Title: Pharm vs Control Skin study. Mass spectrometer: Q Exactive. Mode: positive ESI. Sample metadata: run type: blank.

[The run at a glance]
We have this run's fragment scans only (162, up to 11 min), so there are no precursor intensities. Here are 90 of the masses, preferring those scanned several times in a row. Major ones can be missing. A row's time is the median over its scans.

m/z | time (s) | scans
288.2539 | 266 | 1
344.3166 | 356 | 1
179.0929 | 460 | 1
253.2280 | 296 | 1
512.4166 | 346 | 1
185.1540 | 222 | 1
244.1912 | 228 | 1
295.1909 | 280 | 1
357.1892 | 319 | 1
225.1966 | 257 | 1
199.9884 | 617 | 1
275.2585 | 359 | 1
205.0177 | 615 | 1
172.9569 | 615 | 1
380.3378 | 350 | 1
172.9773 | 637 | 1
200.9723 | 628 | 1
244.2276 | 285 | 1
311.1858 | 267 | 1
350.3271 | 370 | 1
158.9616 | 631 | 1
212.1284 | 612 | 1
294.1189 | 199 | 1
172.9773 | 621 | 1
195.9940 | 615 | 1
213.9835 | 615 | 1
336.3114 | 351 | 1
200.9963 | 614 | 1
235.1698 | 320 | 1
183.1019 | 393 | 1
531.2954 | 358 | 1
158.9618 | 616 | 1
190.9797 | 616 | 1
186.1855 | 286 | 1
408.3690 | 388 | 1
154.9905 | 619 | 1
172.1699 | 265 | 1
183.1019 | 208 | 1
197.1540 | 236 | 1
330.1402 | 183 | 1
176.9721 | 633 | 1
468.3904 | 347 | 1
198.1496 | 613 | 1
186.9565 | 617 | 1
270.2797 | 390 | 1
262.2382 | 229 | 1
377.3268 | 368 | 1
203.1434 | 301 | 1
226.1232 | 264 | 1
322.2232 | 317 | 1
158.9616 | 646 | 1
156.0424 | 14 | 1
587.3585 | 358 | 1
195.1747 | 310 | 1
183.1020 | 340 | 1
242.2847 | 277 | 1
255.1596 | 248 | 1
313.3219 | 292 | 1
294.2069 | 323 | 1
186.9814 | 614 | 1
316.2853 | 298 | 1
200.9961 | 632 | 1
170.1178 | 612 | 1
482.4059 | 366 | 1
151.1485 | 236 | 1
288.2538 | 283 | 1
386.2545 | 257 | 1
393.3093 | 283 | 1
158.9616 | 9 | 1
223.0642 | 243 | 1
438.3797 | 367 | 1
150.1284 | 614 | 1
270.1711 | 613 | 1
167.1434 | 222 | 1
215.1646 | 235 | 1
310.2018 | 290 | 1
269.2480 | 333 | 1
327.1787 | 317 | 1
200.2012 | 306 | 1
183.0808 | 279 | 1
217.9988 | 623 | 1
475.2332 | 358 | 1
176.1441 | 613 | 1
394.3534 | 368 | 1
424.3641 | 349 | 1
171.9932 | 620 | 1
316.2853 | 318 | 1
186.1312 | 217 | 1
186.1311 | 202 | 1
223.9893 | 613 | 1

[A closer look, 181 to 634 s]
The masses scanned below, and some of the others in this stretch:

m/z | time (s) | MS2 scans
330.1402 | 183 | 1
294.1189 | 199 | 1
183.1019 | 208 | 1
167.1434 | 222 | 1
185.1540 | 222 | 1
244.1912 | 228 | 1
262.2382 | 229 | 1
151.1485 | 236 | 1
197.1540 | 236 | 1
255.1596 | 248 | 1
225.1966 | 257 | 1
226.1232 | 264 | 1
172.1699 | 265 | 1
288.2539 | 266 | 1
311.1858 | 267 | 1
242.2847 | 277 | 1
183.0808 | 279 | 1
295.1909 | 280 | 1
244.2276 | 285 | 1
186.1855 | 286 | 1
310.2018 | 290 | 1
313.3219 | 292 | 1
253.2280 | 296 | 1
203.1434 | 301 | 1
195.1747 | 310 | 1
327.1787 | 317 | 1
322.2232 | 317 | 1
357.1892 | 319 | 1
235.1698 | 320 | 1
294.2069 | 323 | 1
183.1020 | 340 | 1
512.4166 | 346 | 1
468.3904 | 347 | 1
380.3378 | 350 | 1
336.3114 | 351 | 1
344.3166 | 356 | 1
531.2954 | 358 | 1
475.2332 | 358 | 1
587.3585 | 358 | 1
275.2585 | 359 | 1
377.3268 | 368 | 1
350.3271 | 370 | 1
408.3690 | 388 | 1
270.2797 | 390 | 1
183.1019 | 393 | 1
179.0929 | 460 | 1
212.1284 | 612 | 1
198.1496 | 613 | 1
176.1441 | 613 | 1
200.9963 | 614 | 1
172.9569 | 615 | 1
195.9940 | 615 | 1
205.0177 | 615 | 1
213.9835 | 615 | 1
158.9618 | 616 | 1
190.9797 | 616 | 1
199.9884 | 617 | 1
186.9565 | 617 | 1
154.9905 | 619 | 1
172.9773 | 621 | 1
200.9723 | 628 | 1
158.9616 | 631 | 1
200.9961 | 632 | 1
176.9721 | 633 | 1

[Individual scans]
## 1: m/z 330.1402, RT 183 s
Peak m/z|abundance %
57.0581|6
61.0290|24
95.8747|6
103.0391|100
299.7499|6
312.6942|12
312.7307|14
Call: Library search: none. Formula candidates: C11H24NO10+ 0.30. Low-mass fragments fit 103.0391 C4H7O3+, 61.0290 C2H5O2+.

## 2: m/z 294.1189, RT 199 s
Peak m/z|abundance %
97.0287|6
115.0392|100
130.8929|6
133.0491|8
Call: Composition C11H20NO8+; not identified further.
Annotated peaks: m/z 97.0287 C5H5O2+ | m/z 115.0392 C5H7O3+ | m/z 133.0491 C5H9O4+

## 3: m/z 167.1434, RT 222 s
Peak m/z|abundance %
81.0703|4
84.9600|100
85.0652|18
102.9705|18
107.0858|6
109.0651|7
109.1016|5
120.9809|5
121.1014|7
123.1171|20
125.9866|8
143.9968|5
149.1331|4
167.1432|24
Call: Composition C11H19O+; not identified further. Much of the strong signal is not assigned to this ion.

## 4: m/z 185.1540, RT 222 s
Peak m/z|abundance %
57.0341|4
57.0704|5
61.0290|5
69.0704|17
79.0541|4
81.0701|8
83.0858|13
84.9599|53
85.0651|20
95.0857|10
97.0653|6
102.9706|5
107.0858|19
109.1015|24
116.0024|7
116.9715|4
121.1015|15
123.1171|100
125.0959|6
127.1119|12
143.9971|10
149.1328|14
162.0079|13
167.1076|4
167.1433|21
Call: Likely formula C11H20O2 ([M+H]+, ion C11H21O2+).
Annotated peaks: m/z 57.0341 C3H5O+ | m/z 57.0704 C4H9+ | m/z 61.0290 C2H5O2+ | m/z 69.0704 C5H9+ | m/z 79.0541 C6H7+ | m/z 81.0701 C6H9+ | m/z 83.0858 C6H11+ | m/z 85.0651 C5H9O+ | m/z 95.0857 C7H11+ | m/z 97.0653 C6H9O+ | m/z 107.0858 C8H11+ | m/z 109.1015 C8H13+ | m/z 121.1015 C9H13+ | m/z 123.1171 C9H15+ | m/z 125.0959 C8H13O+ | m/z 127.1119 C8H15O+ | m/z 149.1328 C11H17+ | m/z 167.1433 C11H19O+
Ranked candidates for C11H20O2 [M+H]+: 0.06 delta-Undecalactone, CCCCCCC1CCCC(=O)O1 | 0.05 1-(2-hydroxy-2,6,6-trimethylcyclohexyl)ethanone, CC(=O)C1C(C)(C)CCCC1(C)O | 0.89 something else

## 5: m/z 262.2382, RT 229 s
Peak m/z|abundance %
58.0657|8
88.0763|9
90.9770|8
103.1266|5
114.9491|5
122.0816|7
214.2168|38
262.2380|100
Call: Composition C14H32NO3+; not identified further. Class: Organonitrogen compounds.
Annotated peaks: m/z 58.0657 C3H8N+ | m/z 88.0763 C4H10NO+ | m/z 122.0816 C4H12NO3+ | m/z 214.2168 C13H28NO+ | m/z 262.2380 C14H32NO3+ (precursor)
Ranked candidates for C14H32NO3 [M]+: 0.15 CCCCCCCCCC[N+](O)(CCO)CCO (in silico) | 0.85 something else

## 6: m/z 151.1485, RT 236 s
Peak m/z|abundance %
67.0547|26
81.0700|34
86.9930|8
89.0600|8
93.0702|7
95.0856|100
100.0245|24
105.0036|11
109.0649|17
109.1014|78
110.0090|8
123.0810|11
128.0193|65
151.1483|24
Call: Composition C11H19+; not identified further.
Annotated peaks: m/z 67.0547 C5H7+ | m/z 81.0700 C6H9+ | m/z 93.0702 C7H9+ | m/z 95.0856 C7H11+ | m/z 109.1014 C8H13+ | m/z 151.1483 C11H19+ (precursor)

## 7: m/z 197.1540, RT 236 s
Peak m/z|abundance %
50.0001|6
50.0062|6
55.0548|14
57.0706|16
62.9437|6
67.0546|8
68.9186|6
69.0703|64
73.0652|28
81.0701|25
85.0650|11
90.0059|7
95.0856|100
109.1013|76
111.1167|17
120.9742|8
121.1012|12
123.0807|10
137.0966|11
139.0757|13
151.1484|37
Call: Tentative composition C12H21O2+. Another ion of the same compound would help confirm this.
Annotated peaks: m/z 55.0548 C4H7+ | m/z 57.0706 C4H9+ | m/z 67.0546 C5H7+ | m/z 69.0703 C5H9+ | m/z 73.0652 C4H9O+ | m/z 81.0701 C6H9+ | m/z 85.0650 C5H9O+ | m/z 95.0856 C7H11+ | m/z 109.1013 C8H13+ | m/z 111.1167 C8H15+ | m/z 121.1012 C9H13+ | m/z 123.0807 C8H11O+ | m/z 137.0966 C9H13O+ | m/z 139.0757 C8H11O2+ | m/z 151.1484 C11H19+

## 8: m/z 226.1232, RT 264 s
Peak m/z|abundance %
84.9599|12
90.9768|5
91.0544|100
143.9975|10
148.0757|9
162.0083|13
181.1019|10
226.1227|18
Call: Tentative composition C15H16NO+. A better scan would help confirm this.
Annotated peaks: m/z 91.0544 C7H7+ | m/z 148.0757 C9H10NO+ | m/z 181.1019 C14H13+ | m/z 226.1227 C15H16NO+ (precursor)

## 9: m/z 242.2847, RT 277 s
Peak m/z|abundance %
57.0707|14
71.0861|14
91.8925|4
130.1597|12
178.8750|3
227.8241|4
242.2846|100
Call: Composition C16H36N+; not identified further. Class: Organonitrogen compounds.
Annotated peaks: m/z 57.0707 C4H9+ | m/z 71.0861 C5H11+ | m/z 130.1597 C8H20N+ | m/z 242.2846 C16H36N+ (precursor)

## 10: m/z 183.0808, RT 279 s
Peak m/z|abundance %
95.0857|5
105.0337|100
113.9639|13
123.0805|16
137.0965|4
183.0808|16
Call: C13H10O, seen as [M+H]+; assigned to Benzophenone, O=C(c1ccccc1)c1ccccc1. Class: Benzene and substituted derivatives.
Annotated peaks: m/z 105.0337 C7H5O+ benzoyl | m/z 183.0808 C13H11O+ (precursor)
Ranked candidates for C13H10O [M+H]+: 0.93 Benzophenone, O=C(c1ccccc1)c1ccccc1 | 0.07 something else

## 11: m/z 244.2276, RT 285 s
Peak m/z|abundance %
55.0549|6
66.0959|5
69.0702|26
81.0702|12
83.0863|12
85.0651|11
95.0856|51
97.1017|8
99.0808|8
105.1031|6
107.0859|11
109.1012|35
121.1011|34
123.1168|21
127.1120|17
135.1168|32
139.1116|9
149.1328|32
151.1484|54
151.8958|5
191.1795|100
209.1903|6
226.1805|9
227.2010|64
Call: Composition C14H30NO2+; not identified further.
Annotated peaks: m/z 55.0549 C4H7+ | m/z 69.0702 C5H9+ | m/z 81.0702 C6H9+ | m/z 83.0863 C6H11+ | m/z 85.0651 C5H9O+ | m/z 95.0856 C7H11+ | m/z 97.1017 C7H13+ | m/z 99.0808 C6H11O+ | m/z 107.0859 C8H11+ | m/z 109.1012 C8H13+ | m/z 121.1011 C9H13+ | m/z 123.1168 C9H15+ | m/z 127.1120 C8H15O+ | m/z 149.1328 C11H17+ | m/z 151.1484 C11H19+ | m/z 191.1795 C14H23+ | m/z 209.1903 C14H25O+ | m/z 227.2010 C14H27O2+

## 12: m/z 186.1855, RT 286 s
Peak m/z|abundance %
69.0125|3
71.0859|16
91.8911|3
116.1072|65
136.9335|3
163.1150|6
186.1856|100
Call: Likely formula C11H23NO ([M+H]+, ion C11H24NO+).
Annotated peaks: m/z 71.0859 C5H11+ | m/z 116.1072 C6H14NO+ | m/z 186.1856 C11H24NO+ (precursor)
Ranked candidates for C11H23NO [M+H]+: 0.12 CCC(C)CNC(=O)C(C)C(C)C (in silico) | 0.08 N-[(2S)-2-methylbutyl]hexanamide, CCCCCC(=O)NCC(C)CC | 0.08 3-methyl-N-(2-methylbutyl)pentanamide, CCC(C)CNC(=O)CC(C)CC | 0.07 N-pentylhexanamide, CCCCCNC(=O)CCCCC | 0.65 something else

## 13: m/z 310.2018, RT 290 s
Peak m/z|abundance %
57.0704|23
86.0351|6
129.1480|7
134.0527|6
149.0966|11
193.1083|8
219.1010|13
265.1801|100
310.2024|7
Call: Composition C17H28NO4+; not identified further.
Annotated peaks: m/z 57.0704 C4H9+ | m/z 149.0966 C10H13O+ | m/z 265.1801 C16H25O3+ | m/z 310.2024 C17H28NO4+ (precursor)

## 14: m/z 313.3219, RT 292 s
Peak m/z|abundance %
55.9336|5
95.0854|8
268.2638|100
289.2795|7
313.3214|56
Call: Likely formula C19H40N2O ([M+H]+, ion C19H41N2O+).
Annotated peaks: m/z 95.0854 C7H11+ | m/z 268.2638 C17H34NO+ | m/z 313.3214 C19H41N2O+ (precursor)
Ranked candidates for C19H40N2O [M+H]+: 0.42 N-[3-(dimethylamino)propyl]tetradecanamide, CCCCCCCCCCCCCC(=O)NCCCN(C)C | 0.14 N-[2-(dimethylamino)ethyl]pentadecanamide, CCCCCCCCCCCCCCC(=O)NCCN(C)C | 0.07 N-[2-(dimethylamino)ethyl]-N-methyltetradecanamide, CCCCCCCCCCCCCC(=O)N(C)CCN(C)C | 0.06 N-[3-(dimethylamino)propyl]-2-hexyloctanamide, CCCCCCC(CCCCCC)C(=O)NCCCN(C)C | 0.31 something else

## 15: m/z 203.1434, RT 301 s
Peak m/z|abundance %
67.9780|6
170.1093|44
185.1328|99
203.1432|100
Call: Composition C14H19O+; not identified further.
Annotated peaks: m/z 170.1093 C13H14+• | m/z 185.1328 C14H17+ | m/z 203.1432 C14H19O+ (precursor)

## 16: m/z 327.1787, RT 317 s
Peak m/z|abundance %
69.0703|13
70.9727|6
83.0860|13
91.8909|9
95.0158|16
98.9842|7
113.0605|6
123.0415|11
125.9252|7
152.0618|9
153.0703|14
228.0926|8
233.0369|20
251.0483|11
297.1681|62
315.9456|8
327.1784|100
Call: Tentative composition C15H28NaO6+. Another ion of the same compound would help confirm this.
Annotated peaks: m/z 69.0703 C5H9+ | m/z 83.0860 C6H11+ | m/z 113.0605 C6H9O2+ | m/z 123.0415 C5H8NaO2+ | m/z 153.0703 C12H9+ | m/z 297.1681 C14H26NaO5+ | m/z 327.1784 C15H28NaO6+ (precursor)

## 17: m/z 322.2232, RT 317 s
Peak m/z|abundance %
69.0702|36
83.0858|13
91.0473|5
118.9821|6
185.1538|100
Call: Likely formula C15H28O6 ([M+NH4]+, ion C15H32NO6+). A better scan would help confirm this.
Annotated peaks: m/z 69.0702 C5H9+ | m/z 83.0858 C6H11+ | m/z 185.1538 C11H21O2+
Ranked candidates for C15H28O6 [M+NH4]+: 0.11 9-(acetyloxymethoxy)nonoxymethyl acetate, CC(=O)OCOCCCCCCCCCOCOC(C)=O | 0.89 something else

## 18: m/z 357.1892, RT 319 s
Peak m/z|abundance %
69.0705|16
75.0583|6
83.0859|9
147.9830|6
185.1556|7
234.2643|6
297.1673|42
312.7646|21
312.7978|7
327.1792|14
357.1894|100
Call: Likely formula C16H30O7 ([M+Na]+, ion C16H30NaO7+). Another ion of the same compound would help confirm this.
Annotated peaks: m/z 69.0705 C5H9+ | m/z 83.0859 C6H11+ | m/z 297.1673 C14H26NaO5+ | m/z 327.1792 C15H28NaO6+ | m/z 357.1894 C16H30NaO7+ (precursor)

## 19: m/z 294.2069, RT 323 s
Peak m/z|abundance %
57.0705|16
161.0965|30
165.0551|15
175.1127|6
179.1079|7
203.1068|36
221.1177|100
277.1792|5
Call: Composition C17H28NO3+; not identified further. Class: Benzene and substituted derivatives.
Annotated peaks: m/z 57.0705 C4H9+ | m/z 161.0965 C11H13O+ | m/z 165.0551 C9H9O3+ | m/z 175.1127 C12H15O+ | m/z 179.1079 C11H15O2+ | m/z 221.1177 C13H17O3+ | m/z 277.1792 C17H25O3+

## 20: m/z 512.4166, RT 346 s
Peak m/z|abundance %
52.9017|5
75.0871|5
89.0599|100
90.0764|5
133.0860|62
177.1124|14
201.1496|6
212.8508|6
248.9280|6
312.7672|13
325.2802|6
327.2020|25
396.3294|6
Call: Likely formula C26H54O8 ([M+NH4]+, ion C26H58NO8+). Class: Organooxygen compounds.
Annotated peaks: m/z 89.0599 C4H9O2+ | m/z 133.0860 C6H13O3+ | m/z 177.1124 C8H17O4+ | m/z 201.1496 C11H21O3+ | m/z 327.2020 C14H31O8+

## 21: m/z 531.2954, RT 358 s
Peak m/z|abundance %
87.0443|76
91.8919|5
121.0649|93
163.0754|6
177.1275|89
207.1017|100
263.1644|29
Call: Composition C30H43O8+; not identified further. Class: Benzene and substituted derivatives.
Annotated peaks: m/z 87.0443 C4H7O2+ | m/z 121.0649 C8H9O+ | m/z 163.0754 C10H11O2+ | m/z 177.1275 C12H17O+ | m/z 207.1017 C12H15O3+ | m/z 263.1644 C16H23O3+

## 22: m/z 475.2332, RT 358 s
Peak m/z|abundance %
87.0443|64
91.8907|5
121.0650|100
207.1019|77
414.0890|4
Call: Tentative composition C26H35O8+.
Annotated peaks: m/z 87.0443 C4H7O2+ | m/z 121.0650 C8H9O+ | m/z 207.1019 C12H15O3+
Ranked candidates for C26H34O8 [M+H]+: 0.23 Cc1cc(CCC(=O)OCCOCCOCCOC(=O)CCc2ccc(O)c(C)c2)ccc1O | 0.05 COc1ccc(CCC(=O)OCCOCCOCCOC(=O)CCc2ccc(OC)cc2)cc1 (in silico) | 0.72 something else

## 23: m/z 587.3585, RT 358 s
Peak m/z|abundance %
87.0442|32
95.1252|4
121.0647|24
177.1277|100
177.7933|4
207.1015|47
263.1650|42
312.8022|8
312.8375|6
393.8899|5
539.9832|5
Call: [M+H]+ of C34H50O8; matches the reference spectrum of c1(C(C)(C)C)cc(CCC(=O)OCCOCCOCCOC(=O)CCc2cc(C)c(O)c(C(C)(C)C)c2)cc(C)c1O.
Annotated peaks: m/z 87.0442 C4H7O2+ | m/z 121.0647 C8H9O+ | m/z 177.1277 C12H17O+ from *Cc1cc(C)c(O)c(C(C)(C)C)c1 | m/z 207.1015 C12H15O3+ | m/z 263.1650 C16H23O3+ from *CCOC(=O)CCc1cc(C)c(O)c(C(C)(C)C)c1

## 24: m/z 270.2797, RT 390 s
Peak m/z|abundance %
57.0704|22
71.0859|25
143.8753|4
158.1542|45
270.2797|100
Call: Likely formula C17H35NO ([M+H]+, ion C17H36NO+).
Annotated peaks: m/z 57.0704 C4H9+ | m/z 71.0859 C5H11+ | m/z 158.1542 C9H20NO+ | m/z 270.2797 C17H36NO+ (precursor)
Ranked candidates for C17H35NO [M+H]+: 0.28 N,N-bis(2-ethylhexyl)formamide, CCCCC(CC)CN(C=O)CC(CC)CCCC | 0.06 N,N-dioctylformamide, CCCCCCCCN(C=O)CCCCCCCC | 0.04 N-octylnonanamide, CCCCCCCCNC(=O)CCCCCCCC | 0.62 something else

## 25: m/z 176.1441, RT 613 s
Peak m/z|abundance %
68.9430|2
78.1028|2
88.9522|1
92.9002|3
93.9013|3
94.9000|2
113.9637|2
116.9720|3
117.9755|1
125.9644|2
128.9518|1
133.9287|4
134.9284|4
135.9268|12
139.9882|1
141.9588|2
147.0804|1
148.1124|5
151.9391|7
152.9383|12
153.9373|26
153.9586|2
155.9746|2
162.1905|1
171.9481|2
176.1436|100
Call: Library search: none. Formula: undetermined. Losses from the precursor: C2H4 to 148.1124. Low-mass fragments fit 148.1124 C10H14N+.

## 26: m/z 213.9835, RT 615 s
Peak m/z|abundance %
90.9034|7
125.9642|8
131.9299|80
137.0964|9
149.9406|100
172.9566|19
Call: Reads as inorganic or metal-containing ion.

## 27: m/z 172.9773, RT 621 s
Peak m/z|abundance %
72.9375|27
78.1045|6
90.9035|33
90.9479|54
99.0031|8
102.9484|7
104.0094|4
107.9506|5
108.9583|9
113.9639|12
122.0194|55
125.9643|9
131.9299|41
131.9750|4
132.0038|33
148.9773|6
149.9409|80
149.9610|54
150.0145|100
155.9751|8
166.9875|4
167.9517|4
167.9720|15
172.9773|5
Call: Reads as inorganic or metal-containing ion.

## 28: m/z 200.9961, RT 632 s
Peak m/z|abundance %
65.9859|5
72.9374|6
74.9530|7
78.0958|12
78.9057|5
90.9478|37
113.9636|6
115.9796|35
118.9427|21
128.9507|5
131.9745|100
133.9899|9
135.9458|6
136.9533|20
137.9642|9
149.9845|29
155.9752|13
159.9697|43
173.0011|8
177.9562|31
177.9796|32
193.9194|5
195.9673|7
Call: Reads as inorganic or metal-containing ion.

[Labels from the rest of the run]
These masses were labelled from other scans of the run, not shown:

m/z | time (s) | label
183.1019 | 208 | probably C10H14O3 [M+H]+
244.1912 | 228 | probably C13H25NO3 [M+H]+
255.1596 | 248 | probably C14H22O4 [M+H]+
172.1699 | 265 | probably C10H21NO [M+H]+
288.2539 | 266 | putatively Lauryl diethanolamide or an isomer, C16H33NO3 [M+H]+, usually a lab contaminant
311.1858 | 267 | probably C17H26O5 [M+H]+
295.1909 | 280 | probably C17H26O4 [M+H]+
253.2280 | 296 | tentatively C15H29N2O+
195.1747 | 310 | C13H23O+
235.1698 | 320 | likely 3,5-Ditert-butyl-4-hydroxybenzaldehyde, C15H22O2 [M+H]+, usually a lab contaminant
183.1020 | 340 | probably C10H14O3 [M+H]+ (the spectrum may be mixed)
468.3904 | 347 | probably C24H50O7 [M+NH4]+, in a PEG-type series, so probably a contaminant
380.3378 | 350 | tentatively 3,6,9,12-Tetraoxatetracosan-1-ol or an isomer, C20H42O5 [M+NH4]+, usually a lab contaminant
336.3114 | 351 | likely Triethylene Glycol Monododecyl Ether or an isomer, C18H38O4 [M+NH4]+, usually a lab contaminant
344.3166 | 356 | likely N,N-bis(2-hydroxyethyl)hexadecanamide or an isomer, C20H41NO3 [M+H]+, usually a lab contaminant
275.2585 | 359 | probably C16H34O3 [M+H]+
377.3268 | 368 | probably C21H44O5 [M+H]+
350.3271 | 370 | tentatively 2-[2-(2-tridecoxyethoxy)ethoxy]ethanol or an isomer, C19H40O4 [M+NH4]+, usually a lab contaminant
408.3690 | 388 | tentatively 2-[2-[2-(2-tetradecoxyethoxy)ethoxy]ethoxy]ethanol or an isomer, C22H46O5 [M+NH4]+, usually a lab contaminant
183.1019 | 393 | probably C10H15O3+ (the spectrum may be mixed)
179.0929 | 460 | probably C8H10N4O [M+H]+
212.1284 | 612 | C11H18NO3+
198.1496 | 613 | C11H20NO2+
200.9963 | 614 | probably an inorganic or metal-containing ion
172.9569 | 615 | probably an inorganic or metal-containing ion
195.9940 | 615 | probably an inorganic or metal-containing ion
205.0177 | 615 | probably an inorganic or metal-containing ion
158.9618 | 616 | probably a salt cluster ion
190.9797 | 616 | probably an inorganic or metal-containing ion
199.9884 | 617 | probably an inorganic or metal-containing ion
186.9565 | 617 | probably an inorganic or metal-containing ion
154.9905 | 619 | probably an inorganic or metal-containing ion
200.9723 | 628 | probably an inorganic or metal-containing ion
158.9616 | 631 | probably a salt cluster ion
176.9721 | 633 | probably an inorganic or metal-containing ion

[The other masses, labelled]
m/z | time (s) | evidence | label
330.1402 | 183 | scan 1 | unlabelled
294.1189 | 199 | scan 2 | C11H20NO8+
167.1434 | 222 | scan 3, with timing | probably [M+H-H2O]+ of the molecule that gives 185.1540 (C11H20O2)
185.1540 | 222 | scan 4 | probably C11H20O2 [M+H]+
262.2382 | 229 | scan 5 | C14H32NO3+
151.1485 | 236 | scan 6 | C11H19+
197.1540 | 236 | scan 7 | tentatively C12H21O2+
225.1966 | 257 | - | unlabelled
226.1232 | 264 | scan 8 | tentatively C15H16NO+
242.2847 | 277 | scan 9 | C16H36N+
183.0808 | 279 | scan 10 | Benzophenone, C13H10O [M+H]+, usually a lab contaminant
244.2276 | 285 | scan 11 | C14H30NO2+
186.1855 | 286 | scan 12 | probably C11H23NO [M+H]+
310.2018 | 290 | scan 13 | C17H28NO4+
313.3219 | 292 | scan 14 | probably C19H40N2O [M+H]+
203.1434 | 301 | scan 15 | C14H19O+
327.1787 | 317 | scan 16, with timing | probably [M+Na]+ of the molecule that gives 322.2232 (C15H28O6)
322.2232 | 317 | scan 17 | probably C15H28O6 [M+NH4]+
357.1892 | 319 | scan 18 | probably C16H30O7 [M+Na]+
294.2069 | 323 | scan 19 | C17H28NO3+
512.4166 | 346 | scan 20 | probably C26H54O8 [M+NH4]+, in a PEG-type series, so probably a contaminant
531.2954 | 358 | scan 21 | C30H43O8+
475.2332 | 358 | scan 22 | tentatively C26H35O8+
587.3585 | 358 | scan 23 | putatively Cc1cc(CCC(=O)OCCOCCOCCOC(=O)CCc2cc(C)c(O)c(C(C)(C)C)c2)cc(C(C)(C)C)c1O, C34H50O8 [M+H]+, usually a lab contaminant
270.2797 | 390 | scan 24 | probably C17H35NO [M+H]+
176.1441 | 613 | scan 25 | unlabelled
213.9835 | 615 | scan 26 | probably an inorganic or metal-containing ion
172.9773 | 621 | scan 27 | probably an inorganic or metal-containing ion
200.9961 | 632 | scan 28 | probably an inorganic or metal-containing ion

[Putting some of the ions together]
- At 222 s, 2 masses probably come from one molecule, C11H20O2: 185.1540 [M+H]+ and 167.1434 [M+H-H2O]+.
- At 317 s, 2 masses probably come from one molecule, C15H28O6: 322.2232 [M+NH4]+ and 327.1787 [M+Na]+.